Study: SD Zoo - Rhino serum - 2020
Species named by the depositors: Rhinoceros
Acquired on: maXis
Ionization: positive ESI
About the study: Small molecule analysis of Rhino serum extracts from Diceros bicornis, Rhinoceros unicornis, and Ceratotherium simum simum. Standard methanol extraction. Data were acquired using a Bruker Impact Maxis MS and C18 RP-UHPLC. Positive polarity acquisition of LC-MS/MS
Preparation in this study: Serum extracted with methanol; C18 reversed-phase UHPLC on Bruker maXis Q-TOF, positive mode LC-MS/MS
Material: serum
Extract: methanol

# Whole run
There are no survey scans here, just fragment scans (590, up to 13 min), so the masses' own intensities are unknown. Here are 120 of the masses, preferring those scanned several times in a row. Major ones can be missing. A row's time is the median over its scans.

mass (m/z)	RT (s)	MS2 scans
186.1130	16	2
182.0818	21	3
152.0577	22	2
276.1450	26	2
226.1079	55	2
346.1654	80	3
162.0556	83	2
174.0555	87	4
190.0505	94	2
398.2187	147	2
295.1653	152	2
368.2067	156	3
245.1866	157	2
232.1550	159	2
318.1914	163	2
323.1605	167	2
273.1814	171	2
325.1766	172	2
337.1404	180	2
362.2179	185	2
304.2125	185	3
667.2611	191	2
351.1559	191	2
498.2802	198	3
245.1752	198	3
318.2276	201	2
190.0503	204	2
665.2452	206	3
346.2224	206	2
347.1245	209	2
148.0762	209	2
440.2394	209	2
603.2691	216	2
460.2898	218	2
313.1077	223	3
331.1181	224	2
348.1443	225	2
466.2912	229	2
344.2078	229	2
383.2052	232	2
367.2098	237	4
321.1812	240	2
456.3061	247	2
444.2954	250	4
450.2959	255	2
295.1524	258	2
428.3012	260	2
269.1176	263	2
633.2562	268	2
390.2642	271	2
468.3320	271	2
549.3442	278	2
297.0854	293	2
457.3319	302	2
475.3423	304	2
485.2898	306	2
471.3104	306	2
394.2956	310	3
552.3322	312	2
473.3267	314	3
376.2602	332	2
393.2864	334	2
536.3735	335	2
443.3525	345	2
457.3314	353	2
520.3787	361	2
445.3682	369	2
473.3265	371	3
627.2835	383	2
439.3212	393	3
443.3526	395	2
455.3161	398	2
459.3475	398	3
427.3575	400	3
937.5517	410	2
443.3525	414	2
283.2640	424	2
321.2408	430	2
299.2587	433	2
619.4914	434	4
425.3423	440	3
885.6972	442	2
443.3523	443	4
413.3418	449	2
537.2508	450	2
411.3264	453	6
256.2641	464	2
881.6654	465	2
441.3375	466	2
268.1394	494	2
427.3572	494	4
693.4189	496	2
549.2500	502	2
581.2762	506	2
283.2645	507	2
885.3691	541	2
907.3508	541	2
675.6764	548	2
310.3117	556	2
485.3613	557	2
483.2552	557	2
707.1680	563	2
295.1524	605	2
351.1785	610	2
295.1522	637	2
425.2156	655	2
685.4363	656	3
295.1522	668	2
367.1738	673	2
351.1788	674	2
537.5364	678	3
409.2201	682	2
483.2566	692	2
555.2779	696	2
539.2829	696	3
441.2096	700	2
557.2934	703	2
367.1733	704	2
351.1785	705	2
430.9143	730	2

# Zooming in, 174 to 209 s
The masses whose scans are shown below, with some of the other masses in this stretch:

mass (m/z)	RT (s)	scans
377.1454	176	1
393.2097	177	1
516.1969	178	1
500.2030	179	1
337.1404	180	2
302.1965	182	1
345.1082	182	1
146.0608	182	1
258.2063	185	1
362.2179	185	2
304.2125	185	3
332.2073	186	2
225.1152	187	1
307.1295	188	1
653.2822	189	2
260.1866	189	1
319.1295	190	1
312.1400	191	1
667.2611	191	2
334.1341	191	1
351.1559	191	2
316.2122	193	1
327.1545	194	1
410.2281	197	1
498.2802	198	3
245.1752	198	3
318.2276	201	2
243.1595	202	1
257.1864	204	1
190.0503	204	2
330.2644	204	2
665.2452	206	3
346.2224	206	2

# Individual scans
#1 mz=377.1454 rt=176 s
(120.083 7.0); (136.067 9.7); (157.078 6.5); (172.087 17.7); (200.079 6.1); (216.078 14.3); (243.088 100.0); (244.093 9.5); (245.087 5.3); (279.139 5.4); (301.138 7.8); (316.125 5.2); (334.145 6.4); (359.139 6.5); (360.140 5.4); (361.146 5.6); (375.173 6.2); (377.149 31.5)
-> [M+H]+ of C17H20N4O6; best candidate, uncertain: Riboflavin, Cc1cc2nc3c(=O)[nH]c(=O)nc-3n(CC(O)C(O)C(O)CO)c2cc1C. (p = 0.58). Likely class: Pteridines and derivatives.
Peak formulas, by exact mass: 157.078 C10H9N2+ | 172.087 C10H10N3+ | 216.078 C11H10N3O2+ | 359.139 C17H19N4O5+ loss of H2O | 377.149 C17H21N4O6+ precursor
Structure candidates for C17H20N4O6 [M+H]+, most likely first: Riboflavin, Cc1cc2nc3c(=O)[nH]c(=O)nc-3n(CC(O)C(O)C(O)CO)c2cc1C (0.58) | Cc1ccc2c(nc3c(=O)[nH]c(=O)nc-3n2CC(O)C(O)C(O)CO)c1C (0.08) | none of these (0.34)

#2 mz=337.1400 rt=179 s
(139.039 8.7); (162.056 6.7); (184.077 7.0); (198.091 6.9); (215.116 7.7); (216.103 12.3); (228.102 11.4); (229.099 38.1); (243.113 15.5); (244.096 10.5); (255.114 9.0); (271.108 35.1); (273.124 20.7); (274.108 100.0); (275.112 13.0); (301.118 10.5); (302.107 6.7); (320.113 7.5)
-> Likely formula C16H20N2O6 ([M+H]+, ion C16H21N2O6+). (p = 0.80).
Peak formulas, by exact mass: 139.039 C7H7O3+ | 162.056 C9H8NO2+ | 184.077 C12H10NO+ | 198.091 C13H12NO+ | 216.103 C13H14NO2+ | 228.102 C14H14NO2+ | 229.099 C13H13N2O2+ | 243.113 C14H15N2O2+ loss of C2H6O4 | 255.114 C15H15N2O2+ | 271.108 C15H15N2O3+ | 273.124 C15H17N2O3+ loss of CH2O2 + H2O | 274.108 C15H16NO4+ loss of CH5NO2 | 301.118 C16H17N2O4+ loss of 2 H2O | 320.113 C16H18NO6+ loss of NH3

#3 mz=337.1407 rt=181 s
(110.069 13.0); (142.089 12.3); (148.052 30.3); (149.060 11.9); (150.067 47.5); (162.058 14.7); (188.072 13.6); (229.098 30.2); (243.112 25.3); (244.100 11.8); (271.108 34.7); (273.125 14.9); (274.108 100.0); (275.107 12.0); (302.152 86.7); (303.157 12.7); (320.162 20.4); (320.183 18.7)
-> Composition C16H21N2O6+; not identified further. This scan alone may not settle the call.

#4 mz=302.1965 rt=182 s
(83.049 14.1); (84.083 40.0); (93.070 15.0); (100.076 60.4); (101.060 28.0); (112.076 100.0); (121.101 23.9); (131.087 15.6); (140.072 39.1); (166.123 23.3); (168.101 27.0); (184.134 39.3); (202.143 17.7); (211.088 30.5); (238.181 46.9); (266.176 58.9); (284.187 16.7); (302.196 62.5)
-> Composition C15H28NO5+; not identified further. (p = 0.92).
Peak formulas, by exact mass: 83.049 C5H7O+ | 93.070 C7H9+ | 100.076 C5H10NO+ | 101.060 C5H9O2+ | 112.076 C6H10NO+ | 121.101 C9H13+ | 131.087 C10H11+ | 140.072 C7H10NO2+ | 166.123 C10H16NO+ | 184.134 C10H18NO2+ | 238.181 C14H24NO2+ loss of CH2O2 + H2O | 266.176 C15H24NO3+ loss of 2 H2O | 284.187 C15H26NO4+ loss of H2O | 302.196 C15H28NO5+ precursor

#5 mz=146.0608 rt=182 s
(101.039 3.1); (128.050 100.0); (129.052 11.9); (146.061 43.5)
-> Composition C9H8NO+; not identified further. (p = 1.00). Likely class: Isoquinolines and derivatives.
Peak formulas, by exact mass: 128.050 C9H6N+ loss of H2O | 146.061 C9H8NO+ precursor

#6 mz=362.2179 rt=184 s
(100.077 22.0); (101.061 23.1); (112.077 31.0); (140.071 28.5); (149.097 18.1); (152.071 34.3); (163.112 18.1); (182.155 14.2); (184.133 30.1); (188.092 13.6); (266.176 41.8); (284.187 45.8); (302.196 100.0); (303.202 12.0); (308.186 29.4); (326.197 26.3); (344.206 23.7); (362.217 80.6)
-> Likely formula C17H31NO7 ([M+H]+, ion C17H32NO7+). (p = 0.98).
Peak formulas, by exact mass: 100.077 C5H10NO+ | 101.061 C5H9O2+ | 112.077 C6H10NO+ | 140.071 C7H10NO2+ | 149.097 C10H13O+ | 152.071 C8H10NO2+ | 163.112 C11H15O+ | 182.155 C11H20NO+ | 184.133 C10H18NO2+ | 188.092 C8H14NO4+ | 266.176 C15H24NO3+ | 284.187 C15H26NO4+ loss of C2H6O3 | 302.196 C15H28NO5+ loss of C2H4O2 | 308.186 C17H26NO4+ loss of 3 H2O | 326.197 C17H28NO5+ loss of 2 H2O | 344.206 C17H30NO6+ loss of H2O | 362.217 C17H32NO7+ precursor

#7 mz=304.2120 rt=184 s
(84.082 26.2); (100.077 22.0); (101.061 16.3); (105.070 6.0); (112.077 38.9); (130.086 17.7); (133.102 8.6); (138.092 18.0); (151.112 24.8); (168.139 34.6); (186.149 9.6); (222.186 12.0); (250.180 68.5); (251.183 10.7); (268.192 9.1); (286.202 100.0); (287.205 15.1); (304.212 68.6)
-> Likely formula C15H29NO5 ([M+H]+, ion C15H30NO5+). (p = 0.99).
Peak formulas, by exact mass: 84.082 C5H10N+ | 100.077 C5H10NO+ | 101.061 C5H9O2+ | 105.070 C8H9+ | 112.077 C6H10NO+ | 130.086 C6H12NO2+ | 133.102 C10H13+ | 138.092 C8H12NO+ | 151.112 C10H15O+ | 168.139 C10H18NO+ | 186.149 C10H20NO2+ | 222.186 C14H24NO+ | 250.180 C15H24NO2+ loss of 3 H2O | 268.192 C15H26NO3+ loss of 2 H2O | 286.202 C15H28NO4+ loss of H2O | 304.212 C15H30NO5+ precursor
Structure candidates for C15H29NO5 [M+H]+, most likely first: O=C(O)CCCCCCCC(O)CNCCCCC(=O)O (in silico) (0.11) | none of these (0.89)

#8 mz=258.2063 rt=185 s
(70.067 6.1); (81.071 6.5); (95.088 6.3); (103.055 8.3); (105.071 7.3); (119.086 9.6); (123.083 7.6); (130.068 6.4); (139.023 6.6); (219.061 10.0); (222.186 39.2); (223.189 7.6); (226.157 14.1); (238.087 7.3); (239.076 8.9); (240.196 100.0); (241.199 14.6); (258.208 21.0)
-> Likely formula C14H27NO3 ([M+H]+, ion C14H28NO3+). (p = 0.82).
Peak formulas, by exact mass: 70.067 C4H8N+ | 81.071 C6H9+ | 103.055 C8H7+ | 105.071 C8H9+ | 119.086 C9H11+ | 222.186 C14H24NO+ loss of 2 H2O | 240.196 C14H26NO2+ loss of H2O | 258.208 C14H28NO3+ precursor

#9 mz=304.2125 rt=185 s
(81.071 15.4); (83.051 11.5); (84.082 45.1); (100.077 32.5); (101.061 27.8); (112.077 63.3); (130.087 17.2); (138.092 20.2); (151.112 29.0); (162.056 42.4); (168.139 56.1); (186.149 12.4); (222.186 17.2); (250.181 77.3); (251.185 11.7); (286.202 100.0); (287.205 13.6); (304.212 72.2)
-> Likely formula C15H29NO5 ([M+H]+, ion C15H30NO5+). (p = 0.99). Likely class: Fatty Acyls.
Peak formulas, by exact mass: 81.071 C6H9+ | 83.051 C5H7O+ | 84.082 C5H10N+ | 100.077 C5H10NO+ | 101.061 C5H9O2+ | 112.077 C6H10NO+ | 130.087 C6H12NO2+ | 138.092 C8H12NO+ | 151.112 C10H15O+ | 168.139 C10H18NO+ | 186.149 C10H20NO2+ | 222.186 C14H24NO+ | 250.181 C15H24NO2+ loss of 3 H2O | 286.202 C15H28NO4+ loss of H2O | 304.212 C15H30NO5+ precursor
Structure candidates for C15H29NO5 [M+H]+, most likely first: O=C(O)CCCCCCCC(O)CNCCCCC(=O)O (in silico) (0.11) | none of these (0.89)

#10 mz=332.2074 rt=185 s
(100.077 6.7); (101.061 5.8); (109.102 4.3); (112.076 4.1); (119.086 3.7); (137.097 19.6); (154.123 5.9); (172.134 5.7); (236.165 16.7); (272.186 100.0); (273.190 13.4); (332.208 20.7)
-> Likely formula C16H29NO6 ([M+H]+, ion C16H30NO6+). (p = 0.78).
Peak formulas, by exact mass: 100.077 C5H10NO+ | 101.061 C5H9O2+ | 109.102 C8H13+ | 112.076 C6H10NO+ | 137.097 C9H13O+ | 154.123 C9H16NO+ | 172.134 C9H18NO2+ | 236.165 C14H22NO2+ | 272.186 C14H26NO4+ loss of C2H4O2

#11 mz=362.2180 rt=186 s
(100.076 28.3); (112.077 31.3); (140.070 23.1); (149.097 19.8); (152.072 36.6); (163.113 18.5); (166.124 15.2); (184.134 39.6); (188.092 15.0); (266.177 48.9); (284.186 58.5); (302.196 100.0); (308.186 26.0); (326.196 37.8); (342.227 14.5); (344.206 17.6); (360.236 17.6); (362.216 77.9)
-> Likely formula C17H31NO7 ([M+H]+, ion C17H32NO7+). (p = 0.96).
Peak formulas, by exact mass: 100.076 C5H10NO+ | 112.077 C6H10NO+ | 140.070 C7H10NO2+ | 149.097 C10H13O+ | 152.072 C8H10NO2+ | 163.113 C11H15O+ | 166.124 C10H16NO+ | 184.134 C10H18NO2+ | 188.092 C8H14NO4+ | 266.177 C15H24NO3+ | 284.186 C15H26NO4+ loss of C2H6O3 | 302.196 C15H28NO5+ loss of C2H4O2 | 308.186 C17H26NO4+ loss of 3 H2O | 326.196 C17H28NO5+ loss of 2 H2O | 344.206 C17H30NO6+ loss of H2O | 362.216 C17H32NO7+ precursor

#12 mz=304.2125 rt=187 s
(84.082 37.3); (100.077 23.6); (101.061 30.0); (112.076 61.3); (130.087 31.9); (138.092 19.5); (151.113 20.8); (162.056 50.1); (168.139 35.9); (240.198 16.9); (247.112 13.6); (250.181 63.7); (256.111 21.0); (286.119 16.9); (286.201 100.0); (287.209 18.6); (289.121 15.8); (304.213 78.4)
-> Likely formula C15H29NO5 ([M+H]+, ion C15H30NO5+). (p = 0.96).
Peak formulas, by exact mass: 84.082 C5H10N+ | 100.077 C5H10NO+ | 101.061 C5H9O2+ | 112.076 C6H10NO+ | 130.087 C6H12NO2+ | 138.092 C8H12NO+ | 151.113 C10H15O+ | 168.139 C10H18NO+ | 240.198 C14H26NO2+ loss of CH2O2 + H2O | 250.181 C15H24NO2+ loss of 3 H2O | 286.201 C15H28NO4+ loss of H2O | 304.213 C15H30NO5+ precursor
Structure candidates for C15H29NO5 [M+H]+, most likely first: O=C(O)CCCCCCCC(O)CNCCCCC(=O)O (in silico) (0.11) | none of these (0.89)

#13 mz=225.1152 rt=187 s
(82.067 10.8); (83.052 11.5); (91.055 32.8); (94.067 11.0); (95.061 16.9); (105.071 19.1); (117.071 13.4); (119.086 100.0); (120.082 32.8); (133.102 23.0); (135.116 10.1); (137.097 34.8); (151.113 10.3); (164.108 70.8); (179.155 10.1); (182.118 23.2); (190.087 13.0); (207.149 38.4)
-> Fragments with one fitting formula: 151.113 C10H15O+, 133.102 C10H13+, 120.082 C8H10N+, 119.086 C9H11+, 117.071 C9H9+, 105.071 C8H9+, 95.061 C5H7N2+, 91.055 C7H7+. Often a marker: 120.082 (phenylalanine immonium), 91.055 (benzyl or tropylium); isomers are possible. No formula scored well. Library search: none.

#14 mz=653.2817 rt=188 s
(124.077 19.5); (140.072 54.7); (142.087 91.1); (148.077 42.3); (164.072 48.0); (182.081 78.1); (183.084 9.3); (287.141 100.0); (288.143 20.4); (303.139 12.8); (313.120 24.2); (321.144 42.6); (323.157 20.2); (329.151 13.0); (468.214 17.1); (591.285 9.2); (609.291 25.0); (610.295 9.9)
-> Ion formula probably C33H41N4O10+. (p = 0.52).
Peak formulas, by exact mass: 124.077 C7H10NO+ | 140.072 C7H10NO2+ | 142.087 C7H12NO2+ | 148.077 C9H10NO+ | 164.072 C9H10NO2+ | 287.141 C16H19N2O3+ | 303.139 C21H19O2+ | 313.120 C17H17N2O4+ | 329.151 C18H21N2O4+ | 468.214 C25H30N3O6+ | 591.285 C32H39N4O7+ loss of CH2O3 | 609.291 C32H41N4O8+ loss of CO2

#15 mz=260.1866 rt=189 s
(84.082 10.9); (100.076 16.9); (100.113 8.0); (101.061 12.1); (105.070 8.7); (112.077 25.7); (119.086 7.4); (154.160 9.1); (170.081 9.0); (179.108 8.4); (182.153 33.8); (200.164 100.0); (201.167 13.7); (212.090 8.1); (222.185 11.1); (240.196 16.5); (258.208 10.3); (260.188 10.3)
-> Ion formula probably C13H26NO4+. The call may need more than this one scan. (p = 0.55).
Peak formulas, by exact mass: 101.061 C5H9O2+ | 105.070 C8H9+ | 119.086 C9H11+ | 154.160 C10H20N+ | 179.108 C11H15O2+ | 200.164 C11H22NO2+ loss of C2H4O2 | 260.188 C13H26NO4+ precursor

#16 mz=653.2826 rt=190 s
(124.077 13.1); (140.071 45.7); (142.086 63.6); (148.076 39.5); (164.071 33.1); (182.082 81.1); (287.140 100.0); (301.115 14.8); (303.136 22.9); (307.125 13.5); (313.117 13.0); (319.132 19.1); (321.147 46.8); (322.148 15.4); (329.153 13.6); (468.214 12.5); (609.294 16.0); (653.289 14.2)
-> Ion formula probably C33H41N4O10+. (p = 0.52).
Peak formulas, by exact mass: 124.077 C7H10NO+ | 140.071 C7H10NO2+ | 142.086 C7H12NO2+ | 148.076 C9H10NO+ | 164.071 C9H10NO2+ | 182.082 C9H12NO3+ | 287.140 C16H19N2O3+ | 303.136 C16H19N2O4+ | 313.117 C12H17N4O6+ | 319.132 C16H19N2O5+ | 321.147 C16H21N2O5+ | 468.214 C25H30N3O6+ | 609.294 C32H41N4O8+ loss of CO2 | 653.289 C33H41N4O10+ precursor

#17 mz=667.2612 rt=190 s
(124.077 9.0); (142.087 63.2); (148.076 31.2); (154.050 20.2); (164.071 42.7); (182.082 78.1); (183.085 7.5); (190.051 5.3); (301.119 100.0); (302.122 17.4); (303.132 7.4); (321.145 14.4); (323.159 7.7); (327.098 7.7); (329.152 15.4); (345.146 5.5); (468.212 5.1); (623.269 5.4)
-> Fragments with one fitting formula: 124.077 C7H10NO+. No formula scored well. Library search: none.

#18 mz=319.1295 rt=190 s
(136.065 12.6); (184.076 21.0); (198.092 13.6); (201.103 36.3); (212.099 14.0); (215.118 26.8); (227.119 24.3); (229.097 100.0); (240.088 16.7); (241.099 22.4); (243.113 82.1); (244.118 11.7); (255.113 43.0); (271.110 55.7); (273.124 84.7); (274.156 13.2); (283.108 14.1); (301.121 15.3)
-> Composition C16H19N2O5+; not identified further. (p = 0.99).
Peak formulas, by exact mass: 184.076 C12H10NO+ | 198.092 C13H12NO+ | 201.103 C12H13N2O+ | 215.118 C13H15N2O+ | 227.119 C14H15N2O+ loss of C2H4O4 | 229.097 C13H13N2O2+ loss of C3H6O3 | 240.088 C11H14NO5+ loss of C5H5N | 241.099 C14H13N2O2+ loss of C2H6O3 | 243.113 C14H15N2O2+ loss of C2H4O3 | 255.113 C15H15N2O2+ loss of CH2O2 + H2O | 271.110 C15H15N2O3+ loss of CH4O2 | 273.124 C15H17N2O3+ loss of CH2O2 | 283.108 C16H15N2O3+ loss of 2 H2O | 301.121 C16H17N2O4+ loss of H2O

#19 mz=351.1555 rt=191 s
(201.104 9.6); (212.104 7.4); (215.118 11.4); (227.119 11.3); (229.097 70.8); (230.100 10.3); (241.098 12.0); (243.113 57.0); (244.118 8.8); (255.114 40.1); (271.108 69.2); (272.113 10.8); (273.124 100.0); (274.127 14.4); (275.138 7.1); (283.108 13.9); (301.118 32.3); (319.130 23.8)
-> Likely formula C17H22N2O6 ([M+H]+, ion C17H23N2O6+). (p = 0.94).
Peak formulas, by exact mass: 201.104 C12H13N2O+ | 215.118 C13H15N2O+ | 227.119 C14H15N2O+ | 229.097 C13H13N2O2+ | 241.098 C14H13N2O2+ | 243.113 C14H15N2O2+ | 255.114 C15H15N2O2+ | 271.108 C15H15N2O3+ | 273.124 C15H17N2O3+ loss of C2H6O3 | 283.108 C16H15N2O3+ | 301.118 C16H17N2O4+ | 319.130 C16H19N2O5+ loss of CH4O

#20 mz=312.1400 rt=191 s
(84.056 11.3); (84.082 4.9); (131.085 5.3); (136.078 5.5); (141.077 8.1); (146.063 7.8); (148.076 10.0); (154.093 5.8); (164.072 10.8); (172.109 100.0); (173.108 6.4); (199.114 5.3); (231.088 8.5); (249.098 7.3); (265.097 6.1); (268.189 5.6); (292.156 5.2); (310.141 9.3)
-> Fragments with one fitting formula: 173.108 C11H13N2+, 136.078 C8H10NO+. No formula scored well. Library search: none.

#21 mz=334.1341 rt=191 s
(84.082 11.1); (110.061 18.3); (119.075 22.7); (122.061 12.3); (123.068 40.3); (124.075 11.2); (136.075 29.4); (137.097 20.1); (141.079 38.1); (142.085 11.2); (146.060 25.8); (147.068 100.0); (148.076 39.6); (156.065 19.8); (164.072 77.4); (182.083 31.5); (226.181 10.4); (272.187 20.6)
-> Fragments with one fitting formula: 122.061 C7H8NO+, 84.082 C5H10N+. No formula scored well. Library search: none.

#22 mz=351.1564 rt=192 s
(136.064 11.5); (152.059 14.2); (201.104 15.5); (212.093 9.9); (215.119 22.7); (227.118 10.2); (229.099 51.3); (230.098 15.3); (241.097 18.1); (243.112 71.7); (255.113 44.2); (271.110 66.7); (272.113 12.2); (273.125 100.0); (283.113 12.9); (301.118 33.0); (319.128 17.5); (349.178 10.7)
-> Likely formula C17H22N2O6 ([M+H]+, ion C17H23N2O6+). (p = 0.90).
Peak formulas, by exact mass: 136.064 C7H8N2O+• | 152.059 C7H8N2O2+• | 201.104 C12H13N2O+ | 212.093 C10H14NO4+ | 215.119 C13H15N2O+ | 227.118 C14H15N2O+ | 229.099 C13H13N2O2+ | 241.097 C14H13N2O2+ | 243.112 C11H17NO5+• | 255.113 C15H15N2O2+ | 271.110 C15H15N2O3+ | 273.125 C15H17N2O3+ loss of C2H6O3

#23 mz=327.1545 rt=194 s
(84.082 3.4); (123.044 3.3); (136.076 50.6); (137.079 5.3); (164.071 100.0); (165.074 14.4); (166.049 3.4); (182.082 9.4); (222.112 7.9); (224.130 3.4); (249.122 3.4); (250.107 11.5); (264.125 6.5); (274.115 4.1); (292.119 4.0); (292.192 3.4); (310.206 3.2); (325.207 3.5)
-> Ion formula probably C15H23N2O6+. This scan alone may not settle the call. (p = 0.72).
Peak formulas, by exact mass: 136.076 C8H10NO+ | 164.071 C9H10NO2+ | 182.082 C9H12NO3+ | 250.107 C13H16NO4+ loss of C2H7NO2 | 264.125 C14H18NO4+ loss of CH5NO2

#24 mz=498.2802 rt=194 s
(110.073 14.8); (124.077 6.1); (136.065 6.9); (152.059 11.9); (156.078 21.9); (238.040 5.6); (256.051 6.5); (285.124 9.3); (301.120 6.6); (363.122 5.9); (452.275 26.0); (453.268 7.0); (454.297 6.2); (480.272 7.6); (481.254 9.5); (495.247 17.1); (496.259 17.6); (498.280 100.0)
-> Precursor loses NH3 to 481.254, H2O to 480.272, CH2O2 to 452.275. Fragments with one fitting formula: 124.077 C7H10NO+. No formula scored well. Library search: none.

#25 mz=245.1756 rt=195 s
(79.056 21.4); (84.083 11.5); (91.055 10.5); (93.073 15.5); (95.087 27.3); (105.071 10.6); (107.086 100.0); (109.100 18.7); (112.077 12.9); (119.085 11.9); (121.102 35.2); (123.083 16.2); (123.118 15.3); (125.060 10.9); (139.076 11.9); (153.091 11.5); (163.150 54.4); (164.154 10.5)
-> Likely formula C13H24O4 ([M+H]+, ion C13H25O4+). (p = 0.92).
Peak formulas, by exact mass: 79.056 C6H7+ | 91.055 C7H7+ | 95.087 C7H11+ | 105.071 C8H9+ | 107.086 C8H11+ | 121.102 C9H13+ | 123.118 C9H15+ | 125.060 C7H9O2+ | 163.150 C12H19+

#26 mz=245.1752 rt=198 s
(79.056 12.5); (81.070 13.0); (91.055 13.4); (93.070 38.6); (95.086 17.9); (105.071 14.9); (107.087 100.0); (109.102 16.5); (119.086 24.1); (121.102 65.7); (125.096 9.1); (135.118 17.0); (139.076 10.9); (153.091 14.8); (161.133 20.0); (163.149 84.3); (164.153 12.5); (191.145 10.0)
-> Likely formula C13H24O4 ([M+H]+, ion C13H25O4+). (p = 0.95).
Peak formulas, by exact mass: 81.070 C6H9+ | 91.055 C7H7+ | 93.070 C7H9+ | 95.086 C7H11+ | 105.071 C8H9+ | 107.087 C8H11+ | 109.102 C8H13+ | 119.086 C9H11+ | 121.102 C9H13+ | 125.096 C8H13O+ | 135.118 C10H15+ | 161.133 C12H17+ | 163.149 C12H19+ | 191.145 C13H19O+ loss of 3 H2O

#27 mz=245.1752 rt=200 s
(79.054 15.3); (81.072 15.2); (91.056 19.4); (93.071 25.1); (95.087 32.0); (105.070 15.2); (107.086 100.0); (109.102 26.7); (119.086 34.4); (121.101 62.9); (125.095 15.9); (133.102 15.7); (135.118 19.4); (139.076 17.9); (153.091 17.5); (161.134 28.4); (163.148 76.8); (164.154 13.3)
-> Likely formula C13H24O4 ([M+H]+, ion C13H25O4+). (p = 0.95). Likely class: Prenol lipids.
Peak formulas, by exact mass: 79.054 C6H7+ | 91.056 C7H7+ | 93.071 C7H9+ | 95.087 C7H11+ | 105.070 C8H9+ | 107.086 C8H11+ | 109.102 C8H13+ | 119.086 C9H11+ | 121.101 C9H13+ | 133.102 C10H13+ | 135.118 C10H15+ | 161.134 C12H17+ | 163.148 C12H19+

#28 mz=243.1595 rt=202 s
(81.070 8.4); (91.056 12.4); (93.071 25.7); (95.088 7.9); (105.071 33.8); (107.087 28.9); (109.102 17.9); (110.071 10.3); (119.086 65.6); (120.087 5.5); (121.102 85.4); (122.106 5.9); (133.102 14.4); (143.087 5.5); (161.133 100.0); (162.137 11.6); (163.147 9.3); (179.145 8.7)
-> Composition C13H23O4+; not identified further. (p = 0.98).
Peak formulas, by exact mass: 81.070 C6H9+ | 91.056 C7H7+ | 93.071 C7H9+ | 105.071 C8H9+ | 109.102 C8H13+ | 119.086 C9H11+ | 121.102 C9H13+ | 133.102 C10H13+ | 143.087 C11H11+ | 161.133 C12H17+ | 179.145 C12H19O+ loss of CH2O2 + H2O

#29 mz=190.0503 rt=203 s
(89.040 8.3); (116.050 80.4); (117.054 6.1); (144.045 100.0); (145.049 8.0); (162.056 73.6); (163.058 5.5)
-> C10H7NO3, seen as [M+H]+. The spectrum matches Kynurenic acid, O=C(O)c1cc(O)c2ccccc2n1 (MSI level 2).
Peak formulas, by exact mass: 89.040 C7H5+ | 116.050 C8H6N+ loss of C2H2O3 | 144.045 C9H6NO+ loss of CH2O2 | 162.056 C9H8NO2+ loss of CO

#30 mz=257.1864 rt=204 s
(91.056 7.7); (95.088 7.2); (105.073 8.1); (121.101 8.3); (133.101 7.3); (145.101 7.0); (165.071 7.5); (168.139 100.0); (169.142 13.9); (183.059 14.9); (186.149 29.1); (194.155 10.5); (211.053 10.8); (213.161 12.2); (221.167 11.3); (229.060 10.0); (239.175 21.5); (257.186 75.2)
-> Ion formula probably C13H25N2O3+. (p = 0.70).
Peak formulas, by exact mass: 121.101 C9H13+ | 133.101 C10H13+ | 145.101 C11H13+ | 168.139 C10H18NO+ loss of C3H7NO2 | 186.149 C10H20NO2+ loss of C3H5NO | 194.155 C12H20NO+ loss of CH5NO2 | 213.161 C11H21N2O2+ loss of C2H4O | 221.167 C13H21N2O+ loss of 2 H2O | 239.175 C13H23N2O2+ loss of H2O | 257.186 C13H25N2O3+ precursor

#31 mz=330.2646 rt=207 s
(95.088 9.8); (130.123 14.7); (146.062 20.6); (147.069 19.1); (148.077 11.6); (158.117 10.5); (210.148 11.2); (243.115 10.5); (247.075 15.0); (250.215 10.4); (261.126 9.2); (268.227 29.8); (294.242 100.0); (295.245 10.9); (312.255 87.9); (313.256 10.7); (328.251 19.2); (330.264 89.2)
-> Composition C18H36NO4+; not identified further.

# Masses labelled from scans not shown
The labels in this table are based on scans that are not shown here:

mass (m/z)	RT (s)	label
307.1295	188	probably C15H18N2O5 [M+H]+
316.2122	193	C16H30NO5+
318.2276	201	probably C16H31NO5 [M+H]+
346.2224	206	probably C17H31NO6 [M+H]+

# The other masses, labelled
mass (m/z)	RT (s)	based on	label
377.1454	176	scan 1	tentatively Riboflavin, C17H20N4O6 [M+H]+
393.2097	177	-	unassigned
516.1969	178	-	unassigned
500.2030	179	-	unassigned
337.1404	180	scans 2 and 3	probably C16H20N2O6 [M+H]+
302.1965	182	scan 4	C15H28NO5+
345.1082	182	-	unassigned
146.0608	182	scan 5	C9H8NO+
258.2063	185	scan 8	probably C14H27NO3 [M+H]+
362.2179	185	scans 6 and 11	probably C17H31NO7 [M+H]+
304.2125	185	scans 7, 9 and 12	probably C15H29NO5 [M+H]+
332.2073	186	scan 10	probably C16H29NO6 [M+H]+
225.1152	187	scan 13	unassigned
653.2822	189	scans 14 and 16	tentatively C33H41N4O10+
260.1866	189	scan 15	tentatively C13H26NO4+
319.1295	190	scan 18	C16H19N2O5+
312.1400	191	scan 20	unassigned
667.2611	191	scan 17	unassigned
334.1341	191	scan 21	unassigned
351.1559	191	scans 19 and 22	probably C17H22N2O6 [M+H]+
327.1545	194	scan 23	tentatively C15H23N2O6+
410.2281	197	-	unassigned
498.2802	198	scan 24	unassigned
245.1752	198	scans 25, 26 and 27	probably C13H24O4 [M+H]+
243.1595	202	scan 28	C13H23O4+
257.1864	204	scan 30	tentatively C13H25N2O3+
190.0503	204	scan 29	putatively Kynurenic acid, C10H7NO3 [M+H]+
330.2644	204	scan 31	probably C18H36NO4+
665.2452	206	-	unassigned